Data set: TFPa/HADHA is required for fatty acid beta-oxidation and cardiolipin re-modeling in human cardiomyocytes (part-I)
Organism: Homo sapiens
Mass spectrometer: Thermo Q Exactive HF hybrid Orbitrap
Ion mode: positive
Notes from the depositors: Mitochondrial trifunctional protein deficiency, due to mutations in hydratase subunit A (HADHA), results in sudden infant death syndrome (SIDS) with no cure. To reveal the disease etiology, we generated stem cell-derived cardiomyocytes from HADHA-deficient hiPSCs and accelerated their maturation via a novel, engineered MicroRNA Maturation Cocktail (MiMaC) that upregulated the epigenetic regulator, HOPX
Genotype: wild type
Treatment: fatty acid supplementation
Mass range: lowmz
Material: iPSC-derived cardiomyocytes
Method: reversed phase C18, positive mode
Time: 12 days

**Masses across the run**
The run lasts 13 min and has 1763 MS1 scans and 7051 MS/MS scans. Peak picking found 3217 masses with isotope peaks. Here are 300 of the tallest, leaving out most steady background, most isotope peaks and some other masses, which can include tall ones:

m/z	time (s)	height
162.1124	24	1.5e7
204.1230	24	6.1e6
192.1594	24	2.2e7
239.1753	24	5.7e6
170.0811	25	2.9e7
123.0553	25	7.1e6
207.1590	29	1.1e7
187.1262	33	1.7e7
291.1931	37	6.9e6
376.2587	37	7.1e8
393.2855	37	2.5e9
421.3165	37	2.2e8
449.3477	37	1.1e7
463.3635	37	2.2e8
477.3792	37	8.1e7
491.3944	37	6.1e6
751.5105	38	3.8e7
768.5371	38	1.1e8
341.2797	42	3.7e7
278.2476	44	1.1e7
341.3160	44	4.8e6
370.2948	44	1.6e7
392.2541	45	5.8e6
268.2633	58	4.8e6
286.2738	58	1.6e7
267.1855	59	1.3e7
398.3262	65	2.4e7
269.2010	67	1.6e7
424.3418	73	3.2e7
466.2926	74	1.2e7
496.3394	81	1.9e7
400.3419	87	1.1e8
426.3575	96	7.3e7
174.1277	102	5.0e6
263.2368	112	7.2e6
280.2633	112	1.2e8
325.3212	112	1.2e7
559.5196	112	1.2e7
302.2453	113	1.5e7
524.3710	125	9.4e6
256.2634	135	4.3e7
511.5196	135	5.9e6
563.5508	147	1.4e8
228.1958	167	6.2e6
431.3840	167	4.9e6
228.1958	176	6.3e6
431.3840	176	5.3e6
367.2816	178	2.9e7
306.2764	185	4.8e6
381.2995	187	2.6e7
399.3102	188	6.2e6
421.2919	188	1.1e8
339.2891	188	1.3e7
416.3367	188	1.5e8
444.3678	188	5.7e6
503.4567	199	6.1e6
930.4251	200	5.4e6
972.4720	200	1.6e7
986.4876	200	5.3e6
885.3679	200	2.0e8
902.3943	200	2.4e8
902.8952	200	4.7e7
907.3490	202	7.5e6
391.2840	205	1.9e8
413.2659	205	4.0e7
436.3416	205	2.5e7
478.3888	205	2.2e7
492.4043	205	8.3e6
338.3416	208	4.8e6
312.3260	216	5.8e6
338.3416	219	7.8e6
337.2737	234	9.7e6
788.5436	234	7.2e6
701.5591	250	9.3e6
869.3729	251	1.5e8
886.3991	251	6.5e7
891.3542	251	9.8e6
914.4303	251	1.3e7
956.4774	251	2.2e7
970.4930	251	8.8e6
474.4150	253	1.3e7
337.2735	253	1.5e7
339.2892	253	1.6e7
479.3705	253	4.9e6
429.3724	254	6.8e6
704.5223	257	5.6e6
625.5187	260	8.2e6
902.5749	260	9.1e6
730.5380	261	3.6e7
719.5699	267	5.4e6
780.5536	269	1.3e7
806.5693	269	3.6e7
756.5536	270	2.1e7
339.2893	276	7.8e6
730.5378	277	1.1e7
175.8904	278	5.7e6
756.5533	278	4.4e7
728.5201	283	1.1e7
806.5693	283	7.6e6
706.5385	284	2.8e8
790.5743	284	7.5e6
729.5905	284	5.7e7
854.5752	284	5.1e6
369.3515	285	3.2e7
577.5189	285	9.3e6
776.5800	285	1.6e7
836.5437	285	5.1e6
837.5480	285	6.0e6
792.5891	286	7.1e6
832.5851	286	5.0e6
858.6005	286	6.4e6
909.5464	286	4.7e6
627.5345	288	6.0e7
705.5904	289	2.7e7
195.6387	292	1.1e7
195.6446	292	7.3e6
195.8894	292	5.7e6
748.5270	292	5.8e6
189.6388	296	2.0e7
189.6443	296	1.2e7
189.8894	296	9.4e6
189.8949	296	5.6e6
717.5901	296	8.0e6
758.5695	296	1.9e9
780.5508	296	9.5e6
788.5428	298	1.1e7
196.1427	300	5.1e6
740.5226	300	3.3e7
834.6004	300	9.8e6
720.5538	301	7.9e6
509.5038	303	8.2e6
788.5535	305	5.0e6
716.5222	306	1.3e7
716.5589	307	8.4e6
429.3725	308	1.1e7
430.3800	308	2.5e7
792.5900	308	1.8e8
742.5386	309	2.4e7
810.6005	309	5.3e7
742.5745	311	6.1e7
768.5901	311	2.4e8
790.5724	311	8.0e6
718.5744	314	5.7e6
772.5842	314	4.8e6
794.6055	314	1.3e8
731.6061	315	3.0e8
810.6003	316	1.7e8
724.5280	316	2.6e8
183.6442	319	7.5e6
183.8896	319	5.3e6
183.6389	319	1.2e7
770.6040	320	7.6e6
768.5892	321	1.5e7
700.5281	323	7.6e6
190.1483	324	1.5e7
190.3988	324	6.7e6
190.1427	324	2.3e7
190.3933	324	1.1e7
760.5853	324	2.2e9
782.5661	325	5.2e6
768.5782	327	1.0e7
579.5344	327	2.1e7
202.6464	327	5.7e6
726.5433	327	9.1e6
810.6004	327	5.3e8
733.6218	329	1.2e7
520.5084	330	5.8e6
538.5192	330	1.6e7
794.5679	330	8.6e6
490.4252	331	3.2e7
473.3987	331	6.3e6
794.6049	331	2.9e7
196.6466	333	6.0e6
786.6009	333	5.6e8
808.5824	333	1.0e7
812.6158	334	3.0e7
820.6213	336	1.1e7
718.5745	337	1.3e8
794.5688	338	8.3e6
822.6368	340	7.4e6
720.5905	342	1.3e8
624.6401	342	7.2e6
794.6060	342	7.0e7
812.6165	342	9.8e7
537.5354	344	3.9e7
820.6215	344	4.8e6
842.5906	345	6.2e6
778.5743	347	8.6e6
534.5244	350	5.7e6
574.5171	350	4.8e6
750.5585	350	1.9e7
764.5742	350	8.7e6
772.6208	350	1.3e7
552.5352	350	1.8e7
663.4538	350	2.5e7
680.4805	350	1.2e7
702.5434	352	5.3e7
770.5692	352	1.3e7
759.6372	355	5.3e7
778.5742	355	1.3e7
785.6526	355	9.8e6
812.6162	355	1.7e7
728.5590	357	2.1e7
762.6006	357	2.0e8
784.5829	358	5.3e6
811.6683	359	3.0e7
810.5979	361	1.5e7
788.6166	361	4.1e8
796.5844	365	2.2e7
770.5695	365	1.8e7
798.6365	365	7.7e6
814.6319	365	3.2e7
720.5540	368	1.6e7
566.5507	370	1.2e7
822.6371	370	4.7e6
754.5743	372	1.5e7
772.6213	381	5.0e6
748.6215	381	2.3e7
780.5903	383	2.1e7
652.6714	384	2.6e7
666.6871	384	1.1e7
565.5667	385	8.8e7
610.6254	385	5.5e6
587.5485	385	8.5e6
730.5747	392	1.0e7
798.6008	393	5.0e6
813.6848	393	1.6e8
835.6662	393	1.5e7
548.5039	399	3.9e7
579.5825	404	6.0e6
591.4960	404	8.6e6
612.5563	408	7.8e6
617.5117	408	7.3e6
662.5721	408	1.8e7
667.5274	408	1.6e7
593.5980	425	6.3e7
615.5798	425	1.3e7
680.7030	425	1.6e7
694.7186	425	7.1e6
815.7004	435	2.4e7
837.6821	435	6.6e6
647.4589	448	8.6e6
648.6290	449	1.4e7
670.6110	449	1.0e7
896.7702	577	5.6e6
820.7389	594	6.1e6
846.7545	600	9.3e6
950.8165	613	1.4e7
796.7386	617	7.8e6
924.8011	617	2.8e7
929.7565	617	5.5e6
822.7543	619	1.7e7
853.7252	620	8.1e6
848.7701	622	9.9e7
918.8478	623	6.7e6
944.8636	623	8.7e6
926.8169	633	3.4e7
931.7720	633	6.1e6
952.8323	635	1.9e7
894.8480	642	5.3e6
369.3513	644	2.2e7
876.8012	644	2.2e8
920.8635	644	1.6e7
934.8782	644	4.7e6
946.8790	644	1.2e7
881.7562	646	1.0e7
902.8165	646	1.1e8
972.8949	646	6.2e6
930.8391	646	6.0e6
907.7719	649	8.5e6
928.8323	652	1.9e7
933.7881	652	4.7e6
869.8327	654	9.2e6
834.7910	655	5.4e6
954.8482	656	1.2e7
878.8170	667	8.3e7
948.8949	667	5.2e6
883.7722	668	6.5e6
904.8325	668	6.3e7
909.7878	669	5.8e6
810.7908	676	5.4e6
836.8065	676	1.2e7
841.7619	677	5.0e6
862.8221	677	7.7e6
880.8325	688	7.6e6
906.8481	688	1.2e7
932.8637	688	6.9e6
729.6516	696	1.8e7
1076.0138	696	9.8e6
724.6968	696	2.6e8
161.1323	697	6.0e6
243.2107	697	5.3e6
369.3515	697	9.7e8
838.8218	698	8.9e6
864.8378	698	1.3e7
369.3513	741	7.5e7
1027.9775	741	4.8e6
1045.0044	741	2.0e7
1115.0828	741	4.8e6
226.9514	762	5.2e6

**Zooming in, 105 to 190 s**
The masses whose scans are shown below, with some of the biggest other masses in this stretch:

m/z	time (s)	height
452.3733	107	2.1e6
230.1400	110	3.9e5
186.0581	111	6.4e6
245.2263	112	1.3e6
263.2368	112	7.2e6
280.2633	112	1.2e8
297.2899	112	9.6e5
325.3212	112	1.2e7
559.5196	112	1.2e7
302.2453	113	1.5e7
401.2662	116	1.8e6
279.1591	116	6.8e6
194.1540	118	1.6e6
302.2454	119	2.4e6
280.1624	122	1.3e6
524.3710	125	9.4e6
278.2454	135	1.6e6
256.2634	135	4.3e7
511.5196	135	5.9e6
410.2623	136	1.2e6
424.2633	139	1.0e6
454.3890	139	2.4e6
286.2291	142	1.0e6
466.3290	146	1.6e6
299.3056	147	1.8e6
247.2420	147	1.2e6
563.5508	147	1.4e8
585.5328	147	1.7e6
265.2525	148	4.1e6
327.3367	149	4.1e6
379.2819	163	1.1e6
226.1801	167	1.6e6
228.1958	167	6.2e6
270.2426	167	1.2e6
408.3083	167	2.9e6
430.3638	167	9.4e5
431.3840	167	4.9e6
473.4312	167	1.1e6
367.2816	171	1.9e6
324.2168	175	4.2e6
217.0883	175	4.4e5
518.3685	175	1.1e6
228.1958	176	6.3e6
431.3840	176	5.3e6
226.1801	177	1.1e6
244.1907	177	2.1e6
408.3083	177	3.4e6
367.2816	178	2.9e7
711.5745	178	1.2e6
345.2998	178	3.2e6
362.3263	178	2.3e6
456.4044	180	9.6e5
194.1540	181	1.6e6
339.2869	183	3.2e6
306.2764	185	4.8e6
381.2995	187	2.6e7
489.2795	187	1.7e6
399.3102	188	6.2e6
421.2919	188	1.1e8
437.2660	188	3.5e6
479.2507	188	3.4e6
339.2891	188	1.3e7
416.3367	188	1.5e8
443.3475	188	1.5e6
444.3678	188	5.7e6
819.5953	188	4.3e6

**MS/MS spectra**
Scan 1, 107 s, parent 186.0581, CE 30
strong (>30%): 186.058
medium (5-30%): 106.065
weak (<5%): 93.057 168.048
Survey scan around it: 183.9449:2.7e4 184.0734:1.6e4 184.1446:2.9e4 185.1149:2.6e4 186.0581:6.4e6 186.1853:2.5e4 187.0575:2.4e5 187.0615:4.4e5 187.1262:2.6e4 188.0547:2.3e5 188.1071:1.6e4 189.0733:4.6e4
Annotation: Best ion formula, uncertain: C8H12NO2S+. This spectrum alone may not be enough to confirm it. Confidence 0.77.
Peak formulas, by exact mass: 186.058 = C8H12NO2S+ precursor; 168.048 = C8H10NOS+ loss of H2O; 106.065 = C7H8N+ loss of CH4O2S; 93.057 = C6H7N+•

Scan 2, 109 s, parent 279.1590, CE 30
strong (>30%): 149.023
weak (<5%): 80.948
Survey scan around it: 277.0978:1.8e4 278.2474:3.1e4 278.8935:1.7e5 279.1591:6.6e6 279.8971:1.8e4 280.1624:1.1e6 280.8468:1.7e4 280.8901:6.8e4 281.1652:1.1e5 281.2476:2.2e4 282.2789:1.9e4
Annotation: Likely formula C16H22O4 ([M+H]+, ion C16H23O4+). Confidence 0.77.
Peak formulas, by exact mass: 149.023 = C8H5O3+
Candidates for C16H22O4 [M+H]+, with the chance of each: Dibutyl phthalate, CCCCOC(=O)c1ccccc1C(=O)OCCCC: 0.38; other: 0.62

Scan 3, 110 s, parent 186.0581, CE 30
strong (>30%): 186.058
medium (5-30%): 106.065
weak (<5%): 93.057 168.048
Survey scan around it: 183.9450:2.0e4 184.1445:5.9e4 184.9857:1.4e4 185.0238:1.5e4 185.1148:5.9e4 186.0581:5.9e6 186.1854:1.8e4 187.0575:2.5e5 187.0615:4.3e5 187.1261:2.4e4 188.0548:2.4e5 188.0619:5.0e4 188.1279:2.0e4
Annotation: Best ion formula, uncertain: C8H12NO2S+. This spectrum alone may not be enough to confirm it. Confidence 0.82.
Peak formulas, by exact mass: 186.058 = C8H12NO2S+ precursor; 168.048 = C8H10NOS+ loss of H2O; 106.065 = C7H8N+ loss of CH4O2S; 93.057 = C6H7N+•

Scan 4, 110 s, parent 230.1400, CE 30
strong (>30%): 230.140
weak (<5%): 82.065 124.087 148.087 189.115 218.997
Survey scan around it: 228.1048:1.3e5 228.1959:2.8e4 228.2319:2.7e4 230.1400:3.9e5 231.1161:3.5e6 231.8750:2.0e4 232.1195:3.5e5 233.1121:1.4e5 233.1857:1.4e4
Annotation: Best ion formula, uncertain: C12H16N5+. This spectrum alone may not be enough to confirm it. Confidence 0.83.
Peak formulas, by exact mass: 230.140 = C12H16N5+ precursor; 148.087 = C8H10N3+ loss of C4H6N2; 124.087 = C6H10N3+; 82.065 = C5H8N+

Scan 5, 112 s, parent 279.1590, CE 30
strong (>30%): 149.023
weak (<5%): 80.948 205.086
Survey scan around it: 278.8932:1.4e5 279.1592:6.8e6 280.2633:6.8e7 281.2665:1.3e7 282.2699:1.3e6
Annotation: [M+H]+ of C16H22O4; a weak lead is Dibutyl phthalate, CCCCOC(=O)c1ccccc1C(=O)OCCCC or something close to it. Confidence 0.57. Class: Benzene and substituted derivatives.
Peak formulas, by exact mass: 149.023 = C8H5O3+
Candidates for C16H22O4 [M+H]+, with the chance of each: Dibutyl phthalate, CCCCOC(=O)c1ccccc1C(=O)OCCCC: 0.44; Diisobutyl phthalate, CC(C)COC(=O)c1ccccc1C(=O)OCC(C)C: 0.05; Octyl hydrogen phthalate, CCCCCCCCOC(=O)c1ccccc1C(=O)O: 0.04; Butyl isobutyl phthalate, CCCCOC(=O)c1ccccc1C(=O)OCC(C)C: 0.03; other: 0.44

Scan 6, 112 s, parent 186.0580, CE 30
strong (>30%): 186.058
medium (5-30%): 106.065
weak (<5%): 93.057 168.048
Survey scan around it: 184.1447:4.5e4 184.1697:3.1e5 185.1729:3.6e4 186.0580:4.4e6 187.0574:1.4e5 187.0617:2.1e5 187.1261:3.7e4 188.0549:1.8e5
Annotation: Best ion formula, uncertain: C8H12NO2S+. This spectrum alone may not be enough to confirm it. Confidence 0.71.
Peak formulas, by exact mass: 186.058 = C8H12NO2S+ precursor; 168.048 = C8H10NOS+ loss of H2O; 106.065 = C7H8N+ loss of CH4O2S; 93.057 = C6H7N+•

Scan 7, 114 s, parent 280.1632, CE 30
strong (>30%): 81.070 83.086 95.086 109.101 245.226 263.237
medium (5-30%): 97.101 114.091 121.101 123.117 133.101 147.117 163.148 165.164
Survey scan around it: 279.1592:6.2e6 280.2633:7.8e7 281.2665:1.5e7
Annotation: Best ion formula, uncertain: C16H23O4+. What was isolated is the M+1 isotope of that ion. Confidence 0.77. The spectrum may be mixed.

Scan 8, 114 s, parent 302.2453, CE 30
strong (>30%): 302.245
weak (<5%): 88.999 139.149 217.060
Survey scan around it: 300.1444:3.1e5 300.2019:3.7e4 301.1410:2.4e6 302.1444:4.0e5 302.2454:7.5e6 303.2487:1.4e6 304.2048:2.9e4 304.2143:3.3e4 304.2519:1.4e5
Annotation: The ion is C18H33NNaO+. Another ion of the same compound would help confirm this. Confidence 0.98.
Peak formulas, by exact mass: 302.245 = C18H33NNaO+ precursor; 139.149 = C10H19+; 88.999 = C4H2NaO+

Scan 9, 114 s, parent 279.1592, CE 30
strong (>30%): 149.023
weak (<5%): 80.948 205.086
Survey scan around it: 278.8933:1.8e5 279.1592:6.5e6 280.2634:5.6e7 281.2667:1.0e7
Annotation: [M+H]+ of C16H22O4; a weak lead is Dibutyl phthalate, CCCCOC(=O)c1ccccc1C(=O)OCCCC or something close to it. Confidence 0.55. Class: Benzene and substituted derivatives.
Peak formulas, by exact mass: 149.023 = C8H5O3+
Candidates for C16H22O4 [M+H]+, with the chance of each: Dibutyl phthalate, CCCCOC(=O)c1ccccc1C(=O)OCCCC: 0.44; Diisobutyl phthalate, CC(C)COC(=O)c1ccccc1C(=O)OCC(C)C: 0.04; Octyl hydrogen phthalate, CCCCCCCCOC(=O)c1ccccc1C(=O)O: 0.04; other: 0.48

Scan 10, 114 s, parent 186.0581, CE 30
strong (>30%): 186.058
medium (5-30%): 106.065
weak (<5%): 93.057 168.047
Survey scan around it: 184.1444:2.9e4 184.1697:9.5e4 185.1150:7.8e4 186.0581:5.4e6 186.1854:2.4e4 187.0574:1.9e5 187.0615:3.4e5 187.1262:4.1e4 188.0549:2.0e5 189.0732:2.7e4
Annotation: Best ion formula, uncertain: C8H12NO2S+. This spectrum alone may not be enough to confirm it. Confidence 0.82.
Peak formulas, by exact mass: 186.058 = C8H12NO2S+ precursor; 168.047 = C8H10NOS+ loss of H2O; 106.065 = C7H8N+ loss of CH4O2S; 93.057 = C6H7N+•

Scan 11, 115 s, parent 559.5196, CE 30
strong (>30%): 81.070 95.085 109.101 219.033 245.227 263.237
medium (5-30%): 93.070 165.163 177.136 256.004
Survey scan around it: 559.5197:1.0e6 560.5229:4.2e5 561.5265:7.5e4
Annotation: Appears at about the same time as scan 8, and together they fit one molecule, C18H33NO, as [M+Na]+ there and [2M+H]+ here. That would make the ion C36H67N2O2+.
Peak formulas, by exact mass: 263.237 = C18H31O+; 245.227 = C18H29+; 165.163 = C12H21+; 109.101 = C8H13+; 95.085 = C7H11+; 93.070 = C7H9+; 81.070 = C6H9+

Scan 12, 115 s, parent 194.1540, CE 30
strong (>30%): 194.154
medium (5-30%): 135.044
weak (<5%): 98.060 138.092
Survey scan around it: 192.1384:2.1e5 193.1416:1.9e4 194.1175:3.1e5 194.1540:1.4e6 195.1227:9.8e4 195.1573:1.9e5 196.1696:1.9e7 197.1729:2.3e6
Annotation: Best ion formula, uncertain: C12H20NO+.

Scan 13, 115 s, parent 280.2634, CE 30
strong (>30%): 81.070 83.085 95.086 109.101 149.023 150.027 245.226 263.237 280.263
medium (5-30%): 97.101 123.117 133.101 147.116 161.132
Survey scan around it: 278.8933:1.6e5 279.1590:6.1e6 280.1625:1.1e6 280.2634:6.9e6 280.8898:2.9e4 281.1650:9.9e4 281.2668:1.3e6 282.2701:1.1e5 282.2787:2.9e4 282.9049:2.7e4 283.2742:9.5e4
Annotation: Elutes with scan 8, and the two masses fit one molecule, C18H33NO, as [M+Na]+ there and [M+H]+ here. Probably FA 18:2 amide, C18H33NO, as [M+H]+. Confidence 0.82.
Peak formulas, by exact mass: 280.263 = C18H34NO+ precursor; 263.237 = C18H31O+ loss of NH3; 245.226 = C18H29+ loss of H2O + NH3; 147.116 = C11H15+; 133.101 = C10H13+; 123.117 = C9H15+; 109.101 = C8H13+; 97.101 = C7H13+; 95.086 = C7H11+; 83.085 = C6H11+; 81.070 = C6H9+

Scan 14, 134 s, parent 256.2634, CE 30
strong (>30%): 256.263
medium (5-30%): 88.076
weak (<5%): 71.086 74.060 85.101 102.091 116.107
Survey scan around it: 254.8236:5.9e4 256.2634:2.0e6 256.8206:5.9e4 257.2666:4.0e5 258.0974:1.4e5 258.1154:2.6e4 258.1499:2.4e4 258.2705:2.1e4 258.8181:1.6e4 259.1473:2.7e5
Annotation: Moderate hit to Palmitamide, CCCCCCCCCCCCCCCC(N)=O; C16H33NO as [M+H]+. The formula is firmer than the structure. Chain, branch and double-bond positions are not determined.
Peak formulas, by exact mass: 256.263 = C16H34NO+ precursor; 116.107 = C6H14NO+; 102.091 = C5H12NO+; 88.076 = C4H10NO+; 85.101 = C6H13+; 74.060 = C3H8NO+; 71.086 = C5H11+

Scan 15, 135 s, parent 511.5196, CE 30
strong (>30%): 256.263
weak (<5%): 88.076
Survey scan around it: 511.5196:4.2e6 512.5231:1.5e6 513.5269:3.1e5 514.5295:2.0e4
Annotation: Appears at about the same time as scan 14, and the two masses fit one molecule, C16H33NO, as [M+H]+ there and [2M+H]+ here. So this ion is probably C32H67N2O2+.
Peak formulas, by exact mass: 256.263 = C16H34NO+

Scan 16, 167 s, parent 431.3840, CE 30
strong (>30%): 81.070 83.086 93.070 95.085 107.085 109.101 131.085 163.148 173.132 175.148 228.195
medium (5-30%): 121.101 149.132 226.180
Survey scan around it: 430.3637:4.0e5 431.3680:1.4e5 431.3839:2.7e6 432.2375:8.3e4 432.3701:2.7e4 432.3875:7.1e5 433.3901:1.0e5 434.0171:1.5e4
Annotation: Tentative formulas, best first: C24H51N2O4+ 0.77. Under C24H51N2O4+: peaks explained: 228.195 C13H26NO2+, 226.180 C13H24NO2+, 175.148 C13H19+, 173.132 C13H17+, 163.148 C12H19+, 149.132 C11H17+, 131.085 C10H11+, 121.101 C9H13+, 109.101 C8H13+, 107.085 C8H11+, 95.085 C7H11+, 93.070 C7H9+, 83.086 C6H11+, 81.070 C6H9+. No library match.

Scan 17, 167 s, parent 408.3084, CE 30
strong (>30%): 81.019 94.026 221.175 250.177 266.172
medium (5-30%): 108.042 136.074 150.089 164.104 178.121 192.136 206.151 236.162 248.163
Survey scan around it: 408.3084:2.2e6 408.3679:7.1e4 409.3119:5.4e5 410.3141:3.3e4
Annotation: Tentative formulas, best first: C22H43NNaO4+ 0.51. Top candidate: [M+Na]+ of C22H43NO4. Under C22H43NNaO4+: fragments: 266.172 C13H25NNaO3+, 250.177 C13H25NNaO2+, 248.163 C13H23NNaO2+, 236.162 C12H23NNaO2+, 221.175 C11H25O4+, 206.151 C11H21NNaO+, 192.136 C10H19NNaO+, 178.121 C9H17NNaO+, 164.104 C8H15NNaO+, 150.089 C7H13NNaO+, 136.074 C6H11NNaO+, 108.042 C4H7NNaO+, 94.026 C3H5NNaO+. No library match.

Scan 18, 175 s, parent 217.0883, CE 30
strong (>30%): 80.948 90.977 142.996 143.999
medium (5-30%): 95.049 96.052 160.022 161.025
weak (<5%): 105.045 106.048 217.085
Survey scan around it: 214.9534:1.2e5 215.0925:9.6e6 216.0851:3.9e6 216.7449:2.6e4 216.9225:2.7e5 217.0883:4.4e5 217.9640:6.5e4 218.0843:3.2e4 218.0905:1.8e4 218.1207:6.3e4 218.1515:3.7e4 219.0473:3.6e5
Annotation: Losses from the precursor: C4H8 to 161.025. By mass alone: 95.049 C6H7O+. No confident formula. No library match.

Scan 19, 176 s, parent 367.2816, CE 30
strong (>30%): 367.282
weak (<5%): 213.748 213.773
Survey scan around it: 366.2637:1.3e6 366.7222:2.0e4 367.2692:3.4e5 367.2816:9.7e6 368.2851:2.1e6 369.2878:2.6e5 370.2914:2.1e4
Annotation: The ion is C20H40NaO4+. Another ion of the same compound would help confirm this.

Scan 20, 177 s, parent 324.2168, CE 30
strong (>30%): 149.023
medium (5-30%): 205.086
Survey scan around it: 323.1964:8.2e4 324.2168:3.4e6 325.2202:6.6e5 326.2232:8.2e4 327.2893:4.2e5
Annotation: The ion is C18H30NO4+. Confidence 0.92.
Peak formulas, by exact mass: 149.023 = C8H5O3+

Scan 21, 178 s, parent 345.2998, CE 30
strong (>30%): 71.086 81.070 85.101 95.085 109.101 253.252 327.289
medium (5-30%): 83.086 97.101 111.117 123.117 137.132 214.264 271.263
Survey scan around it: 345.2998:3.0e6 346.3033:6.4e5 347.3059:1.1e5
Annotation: Elutes with scan 19, and together they fit one molecule, C20H40O4, as [M+Na]+ there and [M+H]+ here. Probably MG 17:0, C20H40O4, as [M+H]+. Confidence 0.76.
Peak formulas, by exact mass: 327.289 = C20H39O3+ loss of H2O; 271.263 = C17H35O2+ loss of C3H6O2; 253.252 = C17H33O+ loss of C3H8O3; 137.132 = C10H17+; 123.117 = C9H15+; 111.117 = C8H15+; 109.101 = C8H13+; 97.101 = C7H13+; 95.085 = C7H11+; 85.101 = C6H13+; 83.086 = C6H11+; 81.070 = C6H9+; 71.086 = C5H11+

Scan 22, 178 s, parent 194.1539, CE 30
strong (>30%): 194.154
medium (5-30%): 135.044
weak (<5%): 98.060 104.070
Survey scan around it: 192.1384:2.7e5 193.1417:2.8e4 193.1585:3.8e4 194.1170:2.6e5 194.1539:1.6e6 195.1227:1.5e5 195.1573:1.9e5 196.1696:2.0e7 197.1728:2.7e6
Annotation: The ion is C12H20NO+. May be an in-source fragment.

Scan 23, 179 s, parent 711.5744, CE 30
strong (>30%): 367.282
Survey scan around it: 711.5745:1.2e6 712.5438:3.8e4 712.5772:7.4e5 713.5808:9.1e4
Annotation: Elutes with scan 21, and the two masses fit one molecule, C20H40O4, as [M+H]+ there and [2M+Na]+ here. Probably MG 17:0, C20H40O4, as [2M+Na]+. Another ion of the same compound would help confirm this. Confidence 0.77.
Peak formulas, by exact mass: 367.282 = C20H40NaO4+

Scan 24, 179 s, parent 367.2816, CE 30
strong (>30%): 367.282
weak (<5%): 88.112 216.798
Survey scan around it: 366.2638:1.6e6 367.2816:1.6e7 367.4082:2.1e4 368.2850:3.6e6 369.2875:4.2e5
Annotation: Comes out with scan 21, and together they fit one molecule, C20H40O4, as [M+H]+ there and [M+Na]+ here. The ion is then C20H40NaO4+.

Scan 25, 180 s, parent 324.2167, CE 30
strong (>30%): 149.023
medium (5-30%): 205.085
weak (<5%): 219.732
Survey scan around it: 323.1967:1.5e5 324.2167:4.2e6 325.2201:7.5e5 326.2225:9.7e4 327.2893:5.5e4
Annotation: Likely formula C18H26O4 ([M+NH4]+, ion C18H30NO4+). Confidence 0.98. Class: Benzene and substituted derivatives.
Peak formulas, by exact mass: 149.023 = C8H5O3+
Candidates for C18H26O4 [M+NH4]+, with the chance of each: 1-O-butyl 2-O-hexyl benzene-1,2-dicarboxylate, CCCCCCOC(=O)c1ccccc1C(=O)OCCCC: 0.18; other: 0.82

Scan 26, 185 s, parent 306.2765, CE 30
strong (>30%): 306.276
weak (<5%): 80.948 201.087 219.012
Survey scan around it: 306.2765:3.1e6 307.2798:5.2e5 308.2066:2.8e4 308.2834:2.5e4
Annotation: The ion is C18H37NNaO+. Another ion of the same compound would help confirm this.

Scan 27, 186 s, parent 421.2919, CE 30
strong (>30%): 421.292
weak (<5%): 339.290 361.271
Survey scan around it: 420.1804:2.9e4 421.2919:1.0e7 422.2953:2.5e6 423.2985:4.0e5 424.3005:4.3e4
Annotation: Best ion formula, uncertain: C23H42NaO5+.
Peak formulas, by exact mass: 421.292 = C23H42NaO5+ precursor; 361.271 = C21H38NaO3+ loss of C2H4O2; 339.290 = C21H39O3+ loss of C2H3NaO2

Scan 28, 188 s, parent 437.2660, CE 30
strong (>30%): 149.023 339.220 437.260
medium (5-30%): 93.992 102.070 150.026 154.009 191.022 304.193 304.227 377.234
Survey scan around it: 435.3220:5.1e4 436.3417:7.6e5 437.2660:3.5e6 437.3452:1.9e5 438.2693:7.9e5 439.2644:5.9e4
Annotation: Elutes with scan 27, and together they fit one molecule, C23H42O5, as [M+Na]+ there and [M+K]+ here. The ion is then C23H42KO5+.

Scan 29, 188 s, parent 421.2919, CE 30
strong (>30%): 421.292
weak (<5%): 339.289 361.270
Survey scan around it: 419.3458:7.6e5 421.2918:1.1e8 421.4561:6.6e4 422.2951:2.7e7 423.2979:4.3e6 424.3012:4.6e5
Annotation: Best ion formula, uncertain: C23H42NaO5+.
Peak formulas, by exact mass: 421.292 = C23H42NaO5+ precursor; 339.289 = C21H39O3+ loss of C2H3NaO2

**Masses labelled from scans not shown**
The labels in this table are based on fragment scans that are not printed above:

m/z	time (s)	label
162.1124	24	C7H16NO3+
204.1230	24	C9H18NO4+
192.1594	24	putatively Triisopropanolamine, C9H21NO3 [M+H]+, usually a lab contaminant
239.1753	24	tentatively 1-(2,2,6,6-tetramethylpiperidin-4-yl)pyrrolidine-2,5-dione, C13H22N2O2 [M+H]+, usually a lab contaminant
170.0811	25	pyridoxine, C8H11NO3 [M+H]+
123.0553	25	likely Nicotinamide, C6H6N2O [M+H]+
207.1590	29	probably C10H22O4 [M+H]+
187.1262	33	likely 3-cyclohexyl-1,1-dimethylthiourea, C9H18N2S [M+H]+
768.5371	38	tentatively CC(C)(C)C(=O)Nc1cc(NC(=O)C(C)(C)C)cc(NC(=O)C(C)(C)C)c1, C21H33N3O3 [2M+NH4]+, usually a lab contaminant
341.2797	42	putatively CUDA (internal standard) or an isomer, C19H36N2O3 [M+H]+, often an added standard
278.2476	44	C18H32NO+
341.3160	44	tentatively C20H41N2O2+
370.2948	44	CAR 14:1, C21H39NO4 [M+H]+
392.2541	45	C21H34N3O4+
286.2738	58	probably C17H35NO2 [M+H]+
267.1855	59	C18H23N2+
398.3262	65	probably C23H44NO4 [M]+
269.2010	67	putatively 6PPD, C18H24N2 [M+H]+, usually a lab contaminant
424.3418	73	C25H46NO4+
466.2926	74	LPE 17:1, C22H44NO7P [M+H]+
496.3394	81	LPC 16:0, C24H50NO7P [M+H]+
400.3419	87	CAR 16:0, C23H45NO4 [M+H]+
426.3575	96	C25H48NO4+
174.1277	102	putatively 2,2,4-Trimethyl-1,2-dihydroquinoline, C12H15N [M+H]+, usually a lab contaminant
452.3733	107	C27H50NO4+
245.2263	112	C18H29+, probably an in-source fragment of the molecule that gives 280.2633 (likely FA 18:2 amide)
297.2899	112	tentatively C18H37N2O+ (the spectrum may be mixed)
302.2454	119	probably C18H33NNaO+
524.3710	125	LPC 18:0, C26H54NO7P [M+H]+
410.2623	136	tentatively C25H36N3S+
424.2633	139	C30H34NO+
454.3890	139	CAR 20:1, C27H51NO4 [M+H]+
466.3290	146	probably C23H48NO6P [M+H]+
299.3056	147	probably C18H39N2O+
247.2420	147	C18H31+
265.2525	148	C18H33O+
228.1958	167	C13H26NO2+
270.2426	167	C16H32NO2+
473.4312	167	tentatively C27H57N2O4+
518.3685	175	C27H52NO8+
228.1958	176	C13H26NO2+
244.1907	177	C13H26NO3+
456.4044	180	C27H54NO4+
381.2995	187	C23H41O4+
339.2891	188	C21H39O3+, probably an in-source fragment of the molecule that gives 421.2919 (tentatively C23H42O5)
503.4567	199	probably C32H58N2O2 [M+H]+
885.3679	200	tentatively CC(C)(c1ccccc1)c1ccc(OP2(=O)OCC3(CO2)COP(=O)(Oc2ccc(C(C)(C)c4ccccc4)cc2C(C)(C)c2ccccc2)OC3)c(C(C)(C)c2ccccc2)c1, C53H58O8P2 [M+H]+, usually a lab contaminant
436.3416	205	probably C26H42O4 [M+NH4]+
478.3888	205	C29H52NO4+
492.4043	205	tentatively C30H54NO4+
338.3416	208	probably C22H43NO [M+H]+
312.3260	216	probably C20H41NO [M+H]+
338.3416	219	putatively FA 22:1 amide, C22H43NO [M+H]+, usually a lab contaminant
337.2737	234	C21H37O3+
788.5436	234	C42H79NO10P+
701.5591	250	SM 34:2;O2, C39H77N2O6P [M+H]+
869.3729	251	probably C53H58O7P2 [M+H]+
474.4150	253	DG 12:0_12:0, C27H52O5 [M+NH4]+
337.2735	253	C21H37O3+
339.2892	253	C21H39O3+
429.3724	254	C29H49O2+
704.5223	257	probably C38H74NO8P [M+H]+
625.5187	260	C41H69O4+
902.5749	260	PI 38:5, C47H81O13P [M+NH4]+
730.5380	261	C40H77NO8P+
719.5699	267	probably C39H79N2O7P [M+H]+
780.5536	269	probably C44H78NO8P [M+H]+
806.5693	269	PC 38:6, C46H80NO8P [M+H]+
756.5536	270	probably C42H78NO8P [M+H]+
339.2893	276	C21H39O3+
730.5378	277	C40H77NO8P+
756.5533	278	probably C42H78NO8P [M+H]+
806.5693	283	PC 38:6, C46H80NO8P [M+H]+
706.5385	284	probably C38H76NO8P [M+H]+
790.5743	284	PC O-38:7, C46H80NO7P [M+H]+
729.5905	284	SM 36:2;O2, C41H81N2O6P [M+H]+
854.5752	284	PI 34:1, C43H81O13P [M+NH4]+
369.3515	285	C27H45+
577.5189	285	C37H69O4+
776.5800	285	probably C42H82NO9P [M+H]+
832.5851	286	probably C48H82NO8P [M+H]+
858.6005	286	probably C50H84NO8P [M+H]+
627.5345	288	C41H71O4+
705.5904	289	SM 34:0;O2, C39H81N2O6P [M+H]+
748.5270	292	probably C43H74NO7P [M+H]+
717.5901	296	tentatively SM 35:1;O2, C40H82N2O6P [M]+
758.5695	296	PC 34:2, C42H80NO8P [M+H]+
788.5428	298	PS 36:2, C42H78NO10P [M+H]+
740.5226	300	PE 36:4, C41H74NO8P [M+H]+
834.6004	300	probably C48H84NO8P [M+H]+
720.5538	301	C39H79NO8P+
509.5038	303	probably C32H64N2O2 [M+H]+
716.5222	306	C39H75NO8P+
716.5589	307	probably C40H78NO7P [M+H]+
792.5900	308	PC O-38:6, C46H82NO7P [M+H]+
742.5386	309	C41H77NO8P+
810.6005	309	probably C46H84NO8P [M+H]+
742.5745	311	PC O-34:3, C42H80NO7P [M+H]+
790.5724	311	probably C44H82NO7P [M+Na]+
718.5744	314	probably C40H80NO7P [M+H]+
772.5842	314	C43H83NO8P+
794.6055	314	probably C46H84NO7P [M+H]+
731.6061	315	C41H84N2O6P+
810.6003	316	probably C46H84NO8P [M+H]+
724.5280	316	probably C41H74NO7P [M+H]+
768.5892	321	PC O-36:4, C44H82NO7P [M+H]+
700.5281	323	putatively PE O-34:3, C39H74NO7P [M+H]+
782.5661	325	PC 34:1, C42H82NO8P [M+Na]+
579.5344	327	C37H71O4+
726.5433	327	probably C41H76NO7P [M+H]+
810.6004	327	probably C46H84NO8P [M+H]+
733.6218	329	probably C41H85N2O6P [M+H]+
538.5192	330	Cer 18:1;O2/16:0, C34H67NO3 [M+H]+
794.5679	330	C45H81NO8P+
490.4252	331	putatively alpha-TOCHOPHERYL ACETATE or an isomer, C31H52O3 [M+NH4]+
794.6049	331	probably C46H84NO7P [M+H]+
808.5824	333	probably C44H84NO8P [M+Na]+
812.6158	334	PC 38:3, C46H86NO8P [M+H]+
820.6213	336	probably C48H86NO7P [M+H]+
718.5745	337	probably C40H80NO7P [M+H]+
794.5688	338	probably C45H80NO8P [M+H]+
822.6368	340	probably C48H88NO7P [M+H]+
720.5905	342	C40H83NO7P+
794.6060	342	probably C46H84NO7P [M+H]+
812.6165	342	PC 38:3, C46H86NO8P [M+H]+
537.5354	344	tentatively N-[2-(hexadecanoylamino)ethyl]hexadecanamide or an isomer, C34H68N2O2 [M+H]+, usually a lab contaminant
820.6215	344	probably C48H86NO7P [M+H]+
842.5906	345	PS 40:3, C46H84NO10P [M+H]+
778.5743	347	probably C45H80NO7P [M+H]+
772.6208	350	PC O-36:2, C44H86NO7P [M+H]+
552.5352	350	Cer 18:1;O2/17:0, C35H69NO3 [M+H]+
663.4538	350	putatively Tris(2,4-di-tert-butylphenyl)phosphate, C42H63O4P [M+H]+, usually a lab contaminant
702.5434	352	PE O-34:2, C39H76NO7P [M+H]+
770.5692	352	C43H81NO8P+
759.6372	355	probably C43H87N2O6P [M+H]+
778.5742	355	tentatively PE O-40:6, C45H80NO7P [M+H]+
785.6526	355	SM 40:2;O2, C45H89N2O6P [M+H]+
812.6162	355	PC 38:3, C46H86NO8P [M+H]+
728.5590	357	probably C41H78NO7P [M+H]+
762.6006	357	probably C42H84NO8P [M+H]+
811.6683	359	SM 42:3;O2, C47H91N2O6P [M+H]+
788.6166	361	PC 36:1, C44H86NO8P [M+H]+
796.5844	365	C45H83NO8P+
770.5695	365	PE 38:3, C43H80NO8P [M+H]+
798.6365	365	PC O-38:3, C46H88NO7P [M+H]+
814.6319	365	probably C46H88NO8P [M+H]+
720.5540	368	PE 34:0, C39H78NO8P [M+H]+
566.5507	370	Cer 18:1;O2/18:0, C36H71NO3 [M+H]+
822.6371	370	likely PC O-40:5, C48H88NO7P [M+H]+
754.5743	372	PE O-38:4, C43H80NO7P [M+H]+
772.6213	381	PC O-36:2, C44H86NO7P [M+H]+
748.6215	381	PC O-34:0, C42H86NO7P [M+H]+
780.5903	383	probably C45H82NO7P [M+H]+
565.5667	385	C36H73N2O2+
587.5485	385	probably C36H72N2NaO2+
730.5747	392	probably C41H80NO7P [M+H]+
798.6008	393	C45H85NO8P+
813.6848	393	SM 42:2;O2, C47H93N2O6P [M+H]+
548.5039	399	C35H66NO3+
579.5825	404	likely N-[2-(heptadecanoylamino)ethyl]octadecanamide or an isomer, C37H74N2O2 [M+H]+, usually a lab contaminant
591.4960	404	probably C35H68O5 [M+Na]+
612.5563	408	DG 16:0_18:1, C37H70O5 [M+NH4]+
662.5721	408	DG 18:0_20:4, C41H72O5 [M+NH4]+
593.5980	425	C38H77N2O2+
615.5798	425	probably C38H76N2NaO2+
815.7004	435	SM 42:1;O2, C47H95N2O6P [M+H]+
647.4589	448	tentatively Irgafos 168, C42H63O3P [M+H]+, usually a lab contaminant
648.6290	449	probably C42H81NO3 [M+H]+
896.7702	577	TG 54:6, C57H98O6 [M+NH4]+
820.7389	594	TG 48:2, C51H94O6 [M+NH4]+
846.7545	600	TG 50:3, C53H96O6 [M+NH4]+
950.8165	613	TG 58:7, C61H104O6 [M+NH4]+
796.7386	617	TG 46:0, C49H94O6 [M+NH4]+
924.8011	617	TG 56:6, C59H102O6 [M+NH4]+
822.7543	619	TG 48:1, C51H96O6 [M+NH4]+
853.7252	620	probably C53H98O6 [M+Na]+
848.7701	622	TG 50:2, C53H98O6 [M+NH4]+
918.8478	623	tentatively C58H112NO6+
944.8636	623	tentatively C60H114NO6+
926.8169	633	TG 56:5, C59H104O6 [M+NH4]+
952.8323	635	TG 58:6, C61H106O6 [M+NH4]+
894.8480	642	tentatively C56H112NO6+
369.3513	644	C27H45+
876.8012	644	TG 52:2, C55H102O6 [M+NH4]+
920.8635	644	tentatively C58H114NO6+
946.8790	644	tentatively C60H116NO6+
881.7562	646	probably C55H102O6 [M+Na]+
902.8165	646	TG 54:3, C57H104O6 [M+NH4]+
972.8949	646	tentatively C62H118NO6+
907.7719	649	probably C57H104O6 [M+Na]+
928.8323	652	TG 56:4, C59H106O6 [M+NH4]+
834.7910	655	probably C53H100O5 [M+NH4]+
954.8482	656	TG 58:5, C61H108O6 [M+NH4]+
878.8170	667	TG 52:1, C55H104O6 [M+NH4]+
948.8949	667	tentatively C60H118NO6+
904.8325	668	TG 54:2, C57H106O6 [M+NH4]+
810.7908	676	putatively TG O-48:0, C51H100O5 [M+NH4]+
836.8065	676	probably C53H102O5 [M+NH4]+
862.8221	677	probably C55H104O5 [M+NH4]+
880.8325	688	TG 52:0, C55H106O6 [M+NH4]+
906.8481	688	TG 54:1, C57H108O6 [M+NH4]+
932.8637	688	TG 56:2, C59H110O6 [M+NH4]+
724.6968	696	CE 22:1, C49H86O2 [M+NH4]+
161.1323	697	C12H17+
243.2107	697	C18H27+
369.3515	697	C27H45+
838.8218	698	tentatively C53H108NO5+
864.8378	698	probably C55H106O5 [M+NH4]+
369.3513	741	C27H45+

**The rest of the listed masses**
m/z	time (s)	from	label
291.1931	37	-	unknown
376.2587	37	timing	probably [M+H]+ of the molecule that gives 768.5371 (C21H33N3O3), usually a lab contaminant
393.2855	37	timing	probably [M+NH4]+ of the molecule that gives 768.5371 (C21H33N3O3), usually a lab contaminant
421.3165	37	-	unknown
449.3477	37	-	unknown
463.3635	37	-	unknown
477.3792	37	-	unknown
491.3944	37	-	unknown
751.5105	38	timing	probably [2M+H]+ of the molecule that gives 768.5371 (C21H33N3O3), usually a lab contaminant
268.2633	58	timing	probably [M+H-H2O]+ of the molecule that gives 286.2738 (C17H35NO2)
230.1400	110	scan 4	tentatively C12H16N5+
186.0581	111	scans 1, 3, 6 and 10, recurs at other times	tentatively C8H12NO2S+ (perhaps background, or a peak's tail)
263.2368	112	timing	probably [M+H-NH3]+ of the molecule that gives 280.2633 (likely FA 18:2 amide)
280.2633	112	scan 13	likely FA 18:2 amide, C18H33NO [M+H]+
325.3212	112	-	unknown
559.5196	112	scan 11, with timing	probably [2M+H]+ of the molecule that gives 280.2633 (likely FA 18:2 amide)
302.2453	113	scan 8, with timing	probably [M+Na]+ of the molecule that gives 280.2633 (likely FA 18:2 amide)
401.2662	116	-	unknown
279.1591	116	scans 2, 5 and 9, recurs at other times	tentatively Dibutyl phthalate or an isomer, C16H22O4 [M+H]+, usually a lab contaminant (perhaps background, or a peak's tail)
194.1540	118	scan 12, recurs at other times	tentatively C12H20NO+ (perhaps background, or a peak's tail)
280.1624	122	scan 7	perhaps an isotope peak of C16H23O4+
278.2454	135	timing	probably [M+Na]+ of the molecule that gives 256.2634 (tentatively Palmitamide or an isomer), usually a lab contaminant
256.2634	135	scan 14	tentatively Palmitamide or an isomer, C16H33NO [M+H]+, usually a lab contaminant
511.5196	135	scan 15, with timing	probably [2M+H]+ of the molecule that gives 256.2634 (tentatively Palmitamide or an isomer), usually a lab contaminant
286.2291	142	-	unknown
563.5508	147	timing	probably [2M+H]+ of the molecule that gives 299.3056 (C18H35NO)
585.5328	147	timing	probably [2M+Na]+ of the molecule that gives 299.3056 (C18H35NO)
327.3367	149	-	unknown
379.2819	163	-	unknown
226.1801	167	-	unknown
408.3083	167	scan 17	unknown
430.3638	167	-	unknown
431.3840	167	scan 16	unknown
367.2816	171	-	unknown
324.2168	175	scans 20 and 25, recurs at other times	probably C18H26O4 [M+NH4]+ (perhaps background, or a peak's tail)
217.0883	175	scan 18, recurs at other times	unknown (perhaps background, or a peak's tail)
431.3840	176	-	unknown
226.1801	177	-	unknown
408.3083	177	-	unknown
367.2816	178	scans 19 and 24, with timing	probably [M+Na]+ of the molecule that gives 345.2998 (likely MG 17:0)
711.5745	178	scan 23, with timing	probably [2M+Na]+ of the molecule that gives 345.2998 (likely MG 17:0)
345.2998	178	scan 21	likely MG 17:0, C20H40O4 [M+H]+
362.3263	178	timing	probably [M+NH4]+ of the molecule that gives 345.2998 (likely MG 17:0)
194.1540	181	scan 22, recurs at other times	probably C12H20NO+ (perhaps background, or a peak's tail)
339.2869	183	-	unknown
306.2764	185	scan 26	probably C18H37NNaO+
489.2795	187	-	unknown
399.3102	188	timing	probably [M+H]+ of the molecule that gives 421.2919 (tentatively C23H42O5)
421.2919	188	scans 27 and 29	tentatively C23H42NaO5+, which with 399.3102, 416.3367, 437.2660, 819.5953 and 339.2891 fits [M+Na]+ of C23H42O5
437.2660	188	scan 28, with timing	probably [M+K]+ of the molecule that gives 421.2919 (tentatively C23H42O5)
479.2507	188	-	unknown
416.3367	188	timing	probably [M+NH4]+ of the molecule that gives 421.2919 (tentatively C23H42O5)
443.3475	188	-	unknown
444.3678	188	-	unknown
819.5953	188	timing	probably [2M+Na]+ of the molecule that gives 421.2919 (tentatively C23H42O5)
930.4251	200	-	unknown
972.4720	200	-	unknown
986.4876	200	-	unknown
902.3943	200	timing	probably [M+NH4]+ of the molecule that gives 885.3679 (C53H58O8P2), usually a lab contaminant
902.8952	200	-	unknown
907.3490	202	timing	probably [M+Na]+ of the molecule that gives 885.3679 (C53H58O8P2), usually a lab contaminant
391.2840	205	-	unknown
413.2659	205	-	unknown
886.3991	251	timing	probably [M+NH4]+ of the molecule that gives 869.3729 (C53H58O7P2)
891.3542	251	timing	probably [M+Na]+ of the molecule that gives 869.3729 (C53H58O7P2)
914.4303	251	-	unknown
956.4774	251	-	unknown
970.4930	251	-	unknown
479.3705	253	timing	probably [M+Na]+ of the molecule that gives 474.4150 (DG 12:0_12:0)
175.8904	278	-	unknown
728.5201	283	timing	probably [M+Na]+ of the molecule that gives 706.5385 (C38H76NO8P)
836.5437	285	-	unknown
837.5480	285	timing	probably [M+H]+ of the molecule that gives 854.5752 (PI 34:1)
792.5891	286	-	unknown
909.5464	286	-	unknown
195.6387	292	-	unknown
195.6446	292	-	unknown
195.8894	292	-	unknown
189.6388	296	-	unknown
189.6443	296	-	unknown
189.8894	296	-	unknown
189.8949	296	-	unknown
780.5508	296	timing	probably [M+Na]+ of the molecule that gives 758.5695 (PC 34:2)
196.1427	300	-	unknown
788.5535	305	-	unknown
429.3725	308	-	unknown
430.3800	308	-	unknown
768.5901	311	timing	probably [M+H]+ of the molecule that gives 790.5724 (C44H82NO7P)
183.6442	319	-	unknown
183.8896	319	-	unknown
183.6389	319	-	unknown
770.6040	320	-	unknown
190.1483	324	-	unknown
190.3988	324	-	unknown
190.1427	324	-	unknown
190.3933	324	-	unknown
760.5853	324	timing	probably [M+H]+ of the molecule that gives 782.5661 (PC 34:1)
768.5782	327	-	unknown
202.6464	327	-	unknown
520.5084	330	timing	probably [M+H-H2O]+ of the molecule that gives 538.5192 (Cer 18:1;O2/16:0)
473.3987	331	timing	probably [M+H]+ of the molecule that gives 490.4252 (putatively alpha-TOCHOPHERYL ACETATE or an isomer)
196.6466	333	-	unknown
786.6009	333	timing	probably [M+H]+ of the molecule that gives 808.5824 (C44H84NO8P)
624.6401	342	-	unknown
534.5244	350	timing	probably [M+H-H2O]+ of the molecule that gives 552.5352 (Cer 18:1;O2/17:0)
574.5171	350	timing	probably [M+Na]+ of the molecule that gives 552.5352 (Cer 18:1;O2/17:0)
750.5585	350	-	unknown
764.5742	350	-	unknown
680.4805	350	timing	probably [M+NH4]+ of the molecule that gives 663.4538 (putatively Tris(2,4-di-tert-butylphenyl)phosphate), usually a lab contaminant
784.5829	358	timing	probably [M+Na]+ of the molecule that gives 762.6006 (C42H84NO8P)
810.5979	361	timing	probably [M+Na]+ of the molecule that gives 788.6166 (PC 36:1)
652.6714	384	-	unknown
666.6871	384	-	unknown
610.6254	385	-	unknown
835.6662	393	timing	probably [M+Na]+ of the molecule that gives 813.6848 (SM 42:2;O2)
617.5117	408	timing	probably [M+Na]+ of the molecule that gives 612.5563 (DG 16:0_18:1)
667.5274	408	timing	probably [M+Na]+ of the molecule that gives 662.5721 (DG 18:0_20:4)
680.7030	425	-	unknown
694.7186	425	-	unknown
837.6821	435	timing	probably [M+Na]+ of the molecule that gives 815.7004 (SM 42:1;O2)
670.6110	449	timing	probably [M+Na]+ of the molecule that gives 648.6290 (C42H81NO3)
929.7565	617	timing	probably [M+Na]+ of the molecule that gives 924.8011 (TG 56:6)
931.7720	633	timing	probably [M+Na]+ of the molecule that gives 926.8169 (TG 56:5)
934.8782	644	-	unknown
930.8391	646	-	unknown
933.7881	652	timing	probably [M+Na]+ of the molecule that gives 928.8323 (TG 56:4)
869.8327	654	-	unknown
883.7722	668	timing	probably [M+Na]+ of the molecule that gives 878.8170 (TG 52:1)
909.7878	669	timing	probably [M+Na]+ of the molecule that gives 904.8325 (TG 54:2)
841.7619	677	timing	probably [M+Na]+ of the molecule that gives 836.8065 (C53H102O5)
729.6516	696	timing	probably [M+Na]+ of the molecule that gives 724.6968 (CE 22:1)
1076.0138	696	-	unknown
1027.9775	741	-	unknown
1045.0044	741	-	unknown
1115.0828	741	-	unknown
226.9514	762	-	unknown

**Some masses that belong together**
- At 38 s, 4 masses probably come from one molecule, tentatively CC(C)(C)C(=O)Nc1cc(NC(=O)C(C)(C)C)cc(NC(=O)C(C)(C)C)c1 (C21H33N3O3), usually a lab contaminant: 768.5371 [2M+NH4]+, 376.2587 [M+H]+, 393.2855 [M+NH4]+ and 751.5105 [2M+H]+.
- At 58 s, 2 masses probably come from one molecule, C17H35NO2: 286.2738 [M+H]+ and 268.2633 [M+H-H2O]+.
- At 112 s, 5 masses probably come from one molecule, likely FA 18:2 amide (C18H33NO): 280.2633 [M+H]+, 302.2453 [M+Na]+, 559.5196 [2M+H]+, 263.2368 [M+H-NH3]+ and 245.2263 fragment.
- At 135 s, 3 masses probably come from one molecule, tentatively Palmitamide or an isomer (C16H33NO), usually a lab contaminant: 256.2634 [M+H]+, 278.2454 [M+Na]+ and 511.5196 [2M+H]+.
- At 147 s, 3 masses probably come from one molecule, C18H35NO: 299.3056 [M+NH4]+, 563.5508 [2M+H]+ and 585.5328 [2M+Na]+.
- At 178 s, 4 masses probably come from one molecule, likely MG 17:0 (C20H40O4): 345.2998 [M+H]+, 367.2816 [M+Na]+, 362.3263 [M+NH4]+ and 711.5745 [2M+Na]+.
- At 188 s, 6 masses probably come from one molecule, C23H42O5: 421.2919 [M+Na]+, 399.3102 [M+H]+, 416.3367 [M+NH4]+, 437.2660 [M+K]+, 819.5953 [2M+Na]+ and 339.2891 fragment.
- At 200 s, 3 masses probably come from one molecule, tentatively CC(C)(c1ccccc1)c1ccc(OP2(=O)OCC3(CO2)COP(=O)(Oc2ccc(C(C)(C)c4ccccc4)cc2C(C)(C)c2ccccc2)OC3)c(C(C)(C)c2ccccc2)c1 (C53H58O8P2), usually a lab contaminant: 885.3679 [M+H]+, 907.3490 [M+Na]+ and 902.3943 [M+NH4]+.
- At 251 s, 3 masses probably come from one molecule, C53H58O7P2: 869.3729 [M+H]+, 891.3542 [M+Na]+ and 886.3991 [M+NH4]+.
- At 253 s, 2 masses probably come from one molecule, DG 12:0_12:0 (C27H52O5): 474.4150 [M+NH4]+ and 479.3705 [M+Na]+.
- At 284 s, 2 masses probably come from one molecule, C38H76NO8P: 706.5385 [M+H]+ and 728.5201 [M+Na]+.
- At 284 s, 2 masses probably come from one molecule, PI 34:1 (C43H81O13P): 854.5752 [M+NH4]+ and 837.5480 [M+H]+.
- At 296 s, 2 masses probably come from one molecule, PC 34:2 (C42H80NO8P): 758.5695 [M+H]+ and 780.5508 [M+Na]+.
- At 311 s, 2 masses probably come from one molecule, C44H82NO7P: 790.5724 [M+Na]+ and 768.5901 [M+H]+.
- At 325 s, 2 masses probably come from one molecule, PC 34:1 (C42H82NO8P): 782.5661 [M+Na]+ and 760.5853 [M+H]+.
- At 330 s, 2 masses probably come from one molecule, Cer 18:1;O2/16:0 (C34H67NO3): 538.5192 [M+H]+ and 520.5084 [M+H-H2O]+.
- At 331 s, 2 masses probably come from one molecule, putatively alpha-TOCHOPHERYL ACETATE or an isomer (C31H52O3): 490.4252 [M+NH4]+ and 473.3987 [M+H]+.
- At 333 s, 2 masses probably come from one molecule, C44H84NO8P: 808.5824 [M+Na]+ and 786.6009 [M+H]+.
- At 350 s, 2 masses probably come from one molecule, putatively Tris(2,4-di-tert-butylphenyl)phosphate (C42H63O4P), usually a lab contaminant: 663.4538 [M+H]+ and 680.4805 [M+NH4]+.
- At 350 s, 3 masses probably come from one molecule, Cer 18:1;O2/17:0 (C35H69NO3): 552.5352 [M+H]+, 574.5171 [M+Na]+ and 534.5244 [M+H-H2O]+.
- At 357 s, 2 masses probably come from one molecule, C42H84NO8P: 762.6006 [M+H]+ and 784.5829 [M+Na]+.
- At 361 s, 2 masses probably come from one molecule, PC 36:1 (C44H86NO8P): 788.6166 [M+H]+ and 810.5979 [M+Na]+.
- At 393 s, 2 masses probably come from one molecule, SM 42:2;O2 (C47H93N2O6P): 813.6848 [M+H]+ and 835.6662 [M+Na]+.
- At 408 s, 2 masses probably come from one molecule, DG 18:0_20:4 (C41H72O5): 662.5721 [M+NH4]+ and 667.5274 [M+Na]+.
- At 408 s, 2 masses probably come from one molecule, DG 16:0_18:1 (C37H70O5): 612.5563 [M+NH4]+ and 617.5117 [M+Na]+.
- At 435 s, 2 masses probably come from one molecule, SM 42:1;O2 (C47H95N2O6P): 815.7004 [M+H]+ and 837.6821 [M+Na]+.
- At 449 s, 2 masses probably come from one molecule, C42H81NO3: 648.6290 [M+H]+ and 670.6110 [M+Na]+.
- At 617 s, 2 masses probably come from one molecule, TG 56:6 (C59H102O6): 924.8011 [M+NH4]+ and 929.7565 [M+Na]+.
- At 633 s, 2 masses probably come from one molecule, TG 56:5 (C59H104O6): 926.8169 [M+NH4]+ and 931.7720 [M+Na]+.
- At 652 s, 2 masses probably come from one molecule, TG 56:4 (C59H106O6): 928.8323 [M+NH4]+ and 933.7881 [M+Na]+.
- At 667 s, 2 masses probably come from one molecule, TG 52:1 (C55H104O6): 878.8170 [M+NH4]+ and 883.7722 [M+Na]+.
- At 668 s, 2 masses probably come from one molecule, TG 54:2 (C57H106O6): 904.8325 [M+NH4]+ and 909.7878 [M+Na]+.
- At 676 s, 2 masses probably come from one molecule, C53H102O5: 836.8065 [M+NH4]+ and 841.7619 [M+Na]+.
- At 696 s, 2 masses probably come from one molecule, CE 22:1 (C49H86O2): 724.6968 [M+NH4]+ and 729.6516 [M+Na]+.